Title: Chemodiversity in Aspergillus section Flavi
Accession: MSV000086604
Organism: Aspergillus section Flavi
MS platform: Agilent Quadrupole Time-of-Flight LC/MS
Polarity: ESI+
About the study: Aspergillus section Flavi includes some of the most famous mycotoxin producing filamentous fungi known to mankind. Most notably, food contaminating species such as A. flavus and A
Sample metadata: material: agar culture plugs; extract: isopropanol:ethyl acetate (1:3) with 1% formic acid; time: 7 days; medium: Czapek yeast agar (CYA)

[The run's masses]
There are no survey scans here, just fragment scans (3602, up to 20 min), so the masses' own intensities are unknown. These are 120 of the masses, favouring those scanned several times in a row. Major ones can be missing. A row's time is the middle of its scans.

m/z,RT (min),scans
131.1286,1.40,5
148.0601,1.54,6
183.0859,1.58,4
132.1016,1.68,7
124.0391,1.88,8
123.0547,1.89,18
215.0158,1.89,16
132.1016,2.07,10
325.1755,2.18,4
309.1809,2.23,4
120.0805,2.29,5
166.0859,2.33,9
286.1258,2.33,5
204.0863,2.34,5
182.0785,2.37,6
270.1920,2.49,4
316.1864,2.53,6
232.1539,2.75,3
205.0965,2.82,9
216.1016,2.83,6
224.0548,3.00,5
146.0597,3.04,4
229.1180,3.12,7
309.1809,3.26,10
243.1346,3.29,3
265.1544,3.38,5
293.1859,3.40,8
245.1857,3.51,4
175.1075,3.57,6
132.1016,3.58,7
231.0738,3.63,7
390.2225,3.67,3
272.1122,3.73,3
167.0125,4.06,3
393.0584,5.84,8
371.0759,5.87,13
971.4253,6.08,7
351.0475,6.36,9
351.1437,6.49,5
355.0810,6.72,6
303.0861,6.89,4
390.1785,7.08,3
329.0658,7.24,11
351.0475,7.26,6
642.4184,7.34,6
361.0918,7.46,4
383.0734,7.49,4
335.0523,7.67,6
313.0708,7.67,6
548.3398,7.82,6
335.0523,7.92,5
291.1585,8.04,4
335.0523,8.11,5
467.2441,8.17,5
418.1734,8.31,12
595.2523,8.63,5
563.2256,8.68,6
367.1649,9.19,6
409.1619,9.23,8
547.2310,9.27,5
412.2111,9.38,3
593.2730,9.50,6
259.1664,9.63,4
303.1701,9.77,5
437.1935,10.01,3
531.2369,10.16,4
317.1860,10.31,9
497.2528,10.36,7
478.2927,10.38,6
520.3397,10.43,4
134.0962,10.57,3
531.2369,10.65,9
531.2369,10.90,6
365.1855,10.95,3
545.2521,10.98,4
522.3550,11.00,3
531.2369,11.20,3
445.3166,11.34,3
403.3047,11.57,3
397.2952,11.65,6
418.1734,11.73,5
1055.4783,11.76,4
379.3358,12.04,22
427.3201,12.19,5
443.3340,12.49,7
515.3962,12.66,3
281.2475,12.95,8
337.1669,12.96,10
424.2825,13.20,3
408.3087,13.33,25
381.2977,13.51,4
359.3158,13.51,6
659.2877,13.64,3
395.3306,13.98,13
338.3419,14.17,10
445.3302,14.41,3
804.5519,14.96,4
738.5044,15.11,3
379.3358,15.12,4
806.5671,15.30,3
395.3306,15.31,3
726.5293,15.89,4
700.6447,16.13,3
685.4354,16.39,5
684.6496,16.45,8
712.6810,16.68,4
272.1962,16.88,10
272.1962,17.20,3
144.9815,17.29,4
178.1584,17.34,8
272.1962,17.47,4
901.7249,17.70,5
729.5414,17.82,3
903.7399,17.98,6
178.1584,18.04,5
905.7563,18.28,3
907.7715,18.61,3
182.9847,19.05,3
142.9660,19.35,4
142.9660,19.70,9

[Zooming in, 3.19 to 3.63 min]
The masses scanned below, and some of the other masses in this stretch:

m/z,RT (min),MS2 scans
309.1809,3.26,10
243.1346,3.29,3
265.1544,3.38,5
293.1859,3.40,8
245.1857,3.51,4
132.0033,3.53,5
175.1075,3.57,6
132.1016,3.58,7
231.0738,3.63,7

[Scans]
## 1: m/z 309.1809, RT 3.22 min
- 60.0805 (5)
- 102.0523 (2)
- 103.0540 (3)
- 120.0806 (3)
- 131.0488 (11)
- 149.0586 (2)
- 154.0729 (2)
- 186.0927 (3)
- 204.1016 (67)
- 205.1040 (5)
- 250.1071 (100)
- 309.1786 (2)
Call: C16H25N2O4+; most likely C16H25N2O4 as [M]+. No structure assigned. (p = 0.97).
Assigned peaks:
- 309.1786 = C16H25N2O4+ precursor
- 250.1071 = C13H16NO4+
- 204.1016 = C12H14NO2+
- 131.0488 = C9H7O+
- 60.0805 = C3H10N+
Ranked candidates for C16H25N2O4 [M]+:
- C[N+](C)(C)CC(O)CC(=O)NC(Cc1ccccc1)C(=O)O (in silico) (0.21)
- something else (0.79)

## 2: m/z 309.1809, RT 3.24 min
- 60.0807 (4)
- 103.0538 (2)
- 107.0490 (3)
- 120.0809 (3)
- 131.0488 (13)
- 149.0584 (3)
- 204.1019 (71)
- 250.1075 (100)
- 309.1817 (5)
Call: C16H25N2O4+; most likely C16H25N2O4 as [M]+. No structure assigned. (p = 0.97).
Assigned peaks:
- 309.1817 = C16H25N2O4+ precursor
- 250.1075 = C13H16NO4+
- 204.1019 = C12H14NO2+
- 131.0488 = C9H7O+
- 60.0807 = C3H10N+
Ranked candidates for C16H25N2O4 [M]+:
- C[N+](C)(C)CC(O)CC(=O)NC(Cc1ccccc1)C(=O)O (in silico) (0.21)
- something else (0.79)

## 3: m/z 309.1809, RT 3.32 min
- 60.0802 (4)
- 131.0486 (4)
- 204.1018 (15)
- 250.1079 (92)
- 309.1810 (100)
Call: C16H25N2O4+; most likely C16H25N2O4 as [M]+. No structure assigned. (p = 0.96).
Assigned peaks:
- 309.1810 = C16H25N2O4+ precursor
- 250.1079 = C13H16NO4+
- 204.1018 = C12H14NO2+
- 131.0486 = C9H7O+
Ranked candidates for C16H25N2O4 [M]+:
- C[N+](C)(C)CC(O)CC(=O)NC(Cc1ccccc1)C(=O)O (in silico) (0.21)
- something else (0.79)

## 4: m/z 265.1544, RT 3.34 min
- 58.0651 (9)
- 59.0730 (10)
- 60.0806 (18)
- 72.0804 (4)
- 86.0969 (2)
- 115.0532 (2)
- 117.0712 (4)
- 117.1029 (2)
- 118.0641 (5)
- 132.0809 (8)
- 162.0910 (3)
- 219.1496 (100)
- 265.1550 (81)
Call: Tentative composition C14H21N2O3+. (p = 0.89).
Assigned peaks:
- 265.1550 = C14H21N2O3+ precursor
- 219.1496 = C13H19N2O+
- 132.0809 = C9H10N+
- 118.0641 = C8H8N+
- 60.0806 = C3H10N+
- 58.0651 = C3H8N+
Ranked candidates for C14H21N2O3 [M]+:
- C[N+](C)(C)CC(=O)NC(Cc1ccccc1)C(=O)O (in silico) (0.22)
- something else (0.78)

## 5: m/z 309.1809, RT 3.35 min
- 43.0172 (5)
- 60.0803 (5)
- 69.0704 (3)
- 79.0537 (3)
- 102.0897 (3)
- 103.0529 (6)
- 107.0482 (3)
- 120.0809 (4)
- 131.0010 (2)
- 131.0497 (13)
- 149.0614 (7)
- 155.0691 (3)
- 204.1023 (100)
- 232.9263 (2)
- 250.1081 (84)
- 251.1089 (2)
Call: C16H25N2O4+; most likely C16H25N2O4 as [M]+. No structure assigned. (p = 0.95).
Assigned peaks:
- 204.1023 = C12H14NO2+
- 131.0497 = C9H7O+
- 120.0809 = C8H10N+
- 60.0803 = C3H10N+
- 43.0172 = C2H3O+
Ranked candidates for C16H25N2O4 [M]+:
- C[N+](C)(C)CC(O)CC(=O)NC(Cc1ccccc1)C(=O)O (in silico) (0.21)
- something else (0.79)

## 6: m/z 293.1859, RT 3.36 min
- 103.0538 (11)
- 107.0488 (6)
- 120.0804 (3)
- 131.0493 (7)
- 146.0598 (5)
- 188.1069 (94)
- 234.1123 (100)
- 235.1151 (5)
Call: C16H25N2O3+; most likely C16H25N2O3 as [M]+. No structure assigned. (p = 0.97). Likely class: Carboxylic acids and derivatives.
Assigned peaks:
- 234.1123 = C13H16NO3+
- 188.1069 = C12H14NO+
- 146.0598 = C9H8NO+
- 131.0493 = C9H7O+
- 107.0488 = C7H7O+
- 103.0538 = C8H7+
Ranked candidates for C16H25N2O3 [M]+:
- C[N+](C)(C)CCCC(=O)NC(Cc1ccccc1)C(=O)O (in silico) (0.22)
- something else (0.78)

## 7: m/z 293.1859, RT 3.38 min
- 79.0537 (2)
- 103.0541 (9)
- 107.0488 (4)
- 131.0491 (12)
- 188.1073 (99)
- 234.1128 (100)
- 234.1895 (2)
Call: C16H25N2O3+; most likely C16H25N2O3 as [M]+. No structure assigned. (p = 0.96).
Assigned peaks:
- 234.1128 = C13H16NO3+
- 188.1073 = C12H14NO+
- 131.0491 = C9H7O+
- 107.0488 = C7H7O+
- 103.0541 = C8H7+
Ranked candidates for C16H25N2O3 [M]+:
- C[N+](C)(C)CCCC(=O)NC(Cc1ccccc1)C(=O)O (in silico) (0.22)
- something else (0.78)

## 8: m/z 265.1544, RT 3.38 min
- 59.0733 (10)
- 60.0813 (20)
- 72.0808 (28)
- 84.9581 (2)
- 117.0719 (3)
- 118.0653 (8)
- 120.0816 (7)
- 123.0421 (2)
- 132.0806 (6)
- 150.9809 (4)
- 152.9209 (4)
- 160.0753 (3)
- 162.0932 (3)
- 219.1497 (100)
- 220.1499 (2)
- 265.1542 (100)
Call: Tentative composition C14H21N2O3+. (p = 0.89).
Assigned peaks:
- 265.1542 = C14H21N2O3+ precursor
- 219.1497 = C13H19N2O+
- 132.0806 = C9H10N+
- 118.0653 = C8H8N+
- 72.0808 = C4H10N+
- 60.0813 = C3H10N+
Ranked candidates for C14H21N2O3 [M]+:
- C[N+](C)(C)CC(=O)NC(Cc1ccccc1)C(=O)O (in silico) (0.22)
- something else (0.78)

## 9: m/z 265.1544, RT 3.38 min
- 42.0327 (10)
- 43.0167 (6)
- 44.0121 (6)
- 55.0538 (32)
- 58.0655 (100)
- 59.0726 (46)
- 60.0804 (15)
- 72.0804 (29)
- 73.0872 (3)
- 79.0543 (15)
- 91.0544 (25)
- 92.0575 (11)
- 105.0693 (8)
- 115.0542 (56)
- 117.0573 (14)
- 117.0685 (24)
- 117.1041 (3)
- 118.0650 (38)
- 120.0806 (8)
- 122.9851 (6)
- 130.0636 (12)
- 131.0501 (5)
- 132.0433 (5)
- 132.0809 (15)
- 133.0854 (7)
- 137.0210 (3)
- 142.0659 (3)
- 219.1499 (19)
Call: Composition C14H21N2O3+; not identified further. (p = 0.95).
Assigned peaks:
- 132.0809 = C9H10N+
- 132.0433 = C8H6NO+
- 120.0806 = C8H10N+
- 118.0650 = C8H8N+
- 115.0542 = C9H7+
- 105.0693 = C8H9+
- 91.0544 = C7H7+
- 79.0543 = C6H7+
- 72.0804 = C4H10N+
- 60.0804 = C3H10N+
- 58.0655 = C3H8N+
- 55.0538 = C4H7+
- 44.0121 = CH2NO+
Ranked candidates for C14H21N2O3 [M]+:
- C[N+](C)(C)CC(=O)NC(Cc1ccccc1)C(=O)O (in silico) (0.22)
- something else (0.78)

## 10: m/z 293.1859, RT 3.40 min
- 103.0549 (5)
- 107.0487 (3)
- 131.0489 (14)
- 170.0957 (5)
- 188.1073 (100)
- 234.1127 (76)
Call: C16H25N2O3+; most likely C16H25N2O3 as [M]+. No structure assigned. (p = 0.96). Likely class: Carboxylic acids and derivatives.
Assigned peaks:
- 234.1127 = C13H16NO3+
- 188.1073 = C12H14NO+
- 131.0489 = C9H7O+
- 103.0549 = C8H7+
Ranked candidates for C16H25N2O3 [M]+:
- C[N+](C)(C)CCCC(=O)NC(Cc1ccccc1)C(=O)O (in silico) (0.22)
- something else (0.78)

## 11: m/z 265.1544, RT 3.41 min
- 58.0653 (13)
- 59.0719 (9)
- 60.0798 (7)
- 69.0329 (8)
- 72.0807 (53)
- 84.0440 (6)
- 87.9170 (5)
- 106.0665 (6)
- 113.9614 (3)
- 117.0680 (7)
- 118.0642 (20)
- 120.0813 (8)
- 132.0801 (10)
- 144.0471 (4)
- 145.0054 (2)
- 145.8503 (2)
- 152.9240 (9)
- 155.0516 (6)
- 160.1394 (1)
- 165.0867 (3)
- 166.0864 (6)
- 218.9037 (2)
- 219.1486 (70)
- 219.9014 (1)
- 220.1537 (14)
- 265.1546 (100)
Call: Tentative composition C14H21N2O3+. (p = 0.89).
Assigned peaks:
- 265.1546 = C14H21N2O3+ precursor
- 219.1486 = C13H19N2O+
- 166.0864 = C9H12NO2+
- 132.0801 = C9H10N+
- 120.0813 = C8H10N+
- 118.0642 = C8H8N+
- 84.0440 = C4H6NO+
- 72.0807 = C4H10N+
- 69.0329 = C4H5O+
- 60.0798 = C3H10N+
- 58.0653 = C3H8N+
Ranked candidates for C14H21N2O3 [M]+:
- C[N+](C)(C)CC(=O)NC(Cc1ccccc1)C(=O)O (in silico) (0.22)
- something else (0.78)

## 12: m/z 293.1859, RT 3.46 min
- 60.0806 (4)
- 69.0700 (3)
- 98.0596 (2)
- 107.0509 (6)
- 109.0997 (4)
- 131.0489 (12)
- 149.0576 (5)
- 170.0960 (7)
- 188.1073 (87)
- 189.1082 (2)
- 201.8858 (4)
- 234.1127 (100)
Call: C16H25N2O3+; most likely C16H25N2O3 as [M]+. No structure assigned. (p = 0.95).
Assigned peaks:
- 234.1127 = C13H16NO3+
- 188.1073 = C12H14NO+
- 131.0489 = C9H7O+
Ranked candidates for C16H25N2O3 [M]+:
- C[N+](C)(C)CCCC(=O)NC(Cc1ccccc1)C(=O)O (in silico) (0.22)
- something else (0.78)

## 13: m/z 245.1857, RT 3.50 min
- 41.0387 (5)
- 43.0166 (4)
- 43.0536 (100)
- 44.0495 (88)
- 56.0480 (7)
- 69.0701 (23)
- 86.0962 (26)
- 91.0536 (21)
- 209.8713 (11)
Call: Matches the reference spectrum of Leucylleucine. Formula C12H24N2O3, ion [M+H]+, structure CC(C)CC(N)C(O)=NC(CC(C)C)C(=O)O. A positional isomer or stereoisomer could give the same spectrum.
Assigned peaks:
- 86.0962 = C5H12N+
- 69.0701 = C5H9+
- 44.0495 = C2H6N+
- 43.0536 = C3H7+
- 41.0387 = C3H5+

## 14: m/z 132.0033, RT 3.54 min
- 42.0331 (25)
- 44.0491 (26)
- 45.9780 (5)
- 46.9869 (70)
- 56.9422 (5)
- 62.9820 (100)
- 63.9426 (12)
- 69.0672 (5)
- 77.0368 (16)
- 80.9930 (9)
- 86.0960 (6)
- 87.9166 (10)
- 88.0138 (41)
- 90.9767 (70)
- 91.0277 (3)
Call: Likely inorganic or metal-containing ion. (p = 0.80)

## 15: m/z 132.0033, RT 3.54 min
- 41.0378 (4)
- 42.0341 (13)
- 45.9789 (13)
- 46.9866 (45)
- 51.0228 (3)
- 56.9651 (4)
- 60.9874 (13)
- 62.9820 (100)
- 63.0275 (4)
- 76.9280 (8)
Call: Likely inorganic or metal-containing ion. (p = 0.80)

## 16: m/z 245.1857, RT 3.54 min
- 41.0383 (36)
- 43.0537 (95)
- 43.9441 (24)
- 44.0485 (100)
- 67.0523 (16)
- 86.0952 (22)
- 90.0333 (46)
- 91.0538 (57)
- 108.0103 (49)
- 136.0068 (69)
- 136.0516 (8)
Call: [M+H]+ of C12H24N2O3; a weak lead is Leucylleucine, CC(C)CC(N)C(=O)NC(CC(C)C)C(=O)O or something close to it. (p = 0.66).
Assigned peaks:
- 91.0538 = C7H7+
- 90.0333 = C6H4N+
- 44.0485 = C2H6N+
- 43.0537 = C3H7+
- 41.0383 = C3H5+
Ranked candidates for C12H24N2O3 [M+H]+:
- Leucylleucine, CC(C)CC(N)C(=O)NC(CC(C)C)C(=O)O (0.25)
- H-Leu-Ile-OH, CCC(C)C(NC(=O)C(N)CC(C)C)C(=O)O (0.04)
- something else (0.71)

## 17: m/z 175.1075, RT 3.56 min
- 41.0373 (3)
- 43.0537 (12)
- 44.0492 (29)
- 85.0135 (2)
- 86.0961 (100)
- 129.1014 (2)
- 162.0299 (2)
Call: C7H15N2O3+; most likely C7H14N2O3 as [M+H]+. No structure assigned. (p = 1.00).
Assigned peaks:
- 86.0961 = C5H12N+
- 44.0492 = C2H6N+
- 43.0537 = C3H7+
Ranked candidates for C7H14N2O3 [M+H]+:
- CC(C)CC(NC(N)=O)C(=O)O (0.26)
- CC(C)CC(N)C(=O)NC(=O)O (in silico) (0.05)
- something else (0.69)

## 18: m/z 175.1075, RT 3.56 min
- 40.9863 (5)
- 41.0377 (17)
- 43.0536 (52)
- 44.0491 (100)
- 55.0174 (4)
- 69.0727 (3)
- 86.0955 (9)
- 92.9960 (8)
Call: C7H15N2O3+; most likely C7H14N2O3 as [M+H]+. No structure assigned. (p = 0.98).
Assigned peaks:
- 86.0955 = C5H12N+
- 44.0491 = C2H6N+
- 43.0536 = C3H7+
- 41.0377 = C3H5+
Ranked candidates for C7H14N2O3 [M+H]+:
- CC(C)CC(NC(N)=O)C(=O)O (0.12)
- carbamoyl (2S)-2-amino-4-methylpentanoate, CC(C)CC(N)C(=O)OC(N)=O (0.06)
- something else (0.82)

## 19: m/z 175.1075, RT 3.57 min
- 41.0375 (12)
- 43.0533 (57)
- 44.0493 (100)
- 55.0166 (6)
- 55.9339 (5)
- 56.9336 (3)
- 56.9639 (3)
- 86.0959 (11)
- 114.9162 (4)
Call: C7H15N2O3+; most likely C7H14N2O3 as [M+H]+. No structure assigned. (p = 0.98). Likely class: Carboxylic acids and derivatives.
Assigned peaks:
- 86.0959 = C5H12N+
- 44.0493 = C2H6N+
- 43.0533 = C3H7+
- 41.0375 = C3H5+
Ranked candidates for C7H14N2O3 [M+H]+:
- CC(C)CC(NC(N)=O)C(=O)O (0.12)
- carbamoyl (2S)-2-amino-4-methylpentanoate, CC(C)CC(N)C(=O)OC(N)=O (0.06)
- something else (0.82)

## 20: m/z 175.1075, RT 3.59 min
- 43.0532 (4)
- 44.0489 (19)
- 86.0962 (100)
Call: C7H15N2O3+; most likely C7H14N2O3 as [M+H]+. No structure assigned. (p = 1.00). Likely class: Carboxylic acids and derivatives.
Assigned peaks:
- 86.0962 = C5H12N+
- 44.0489 = C2H6N+
Ranked candidates for C7H14N2O3 [M+H]+:
- CC(C)CC(NC(N)=O)C(=O)O (0.26)
- CC(C)CC(N)C(=O)NC(=O)O (in silico) (0.05)
- something else (0.69)

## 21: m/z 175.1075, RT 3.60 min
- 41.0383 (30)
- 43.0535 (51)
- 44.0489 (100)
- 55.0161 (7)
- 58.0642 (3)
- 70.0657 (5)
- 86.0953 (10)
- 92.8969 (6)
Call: C7H15N2O3+; most likely C7H14N2O3 as [M+H]+. No structure assigned. (p = 0.99).
Assigned peaks:
- 86.0953 = C5H12N+
- 70.0657 = C4H8N+
- 44.0489 = C2H6N+
- 43.0535 = C3H7+
- 41.0383 = C3H5+
Ranked candidates for C7H14N2O3 [M+H]+:
- CC(C)CC(NC(N)=O)C(=O)O (0.12)
- carbamoyl (2S)-2-amino-4-methylpentanoate, CC(C)CC(N)C(=O)OC(N)=O (0.06)
- something else (0.82)

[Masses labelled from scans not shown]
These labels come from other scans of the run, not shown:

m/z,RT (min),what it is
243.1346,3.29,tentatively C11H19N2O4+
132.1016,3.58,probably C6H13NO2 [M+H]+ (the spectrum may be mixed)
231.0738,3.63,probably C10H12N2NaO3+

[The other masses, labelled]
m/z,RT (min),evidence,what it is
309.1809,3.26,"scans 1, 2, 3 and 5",probably C16H25N2O4 [M]+
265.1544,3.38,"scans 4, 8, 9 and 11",tentatively C14H21N2O3+
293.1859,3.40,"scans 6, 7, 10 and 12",probably C16H25N2O3 [M]+
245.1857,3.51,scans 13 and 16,"putatively Leucylleucine or an isomer, C12H24N2O3 [M+H]+"
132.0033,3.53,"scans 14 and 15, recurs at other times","probably an inorganic or metal-containing ion (perhaps background, or a peak's tail)"
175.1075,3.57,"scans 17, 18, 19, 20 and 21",probably C7H14N2O3 [M+H]+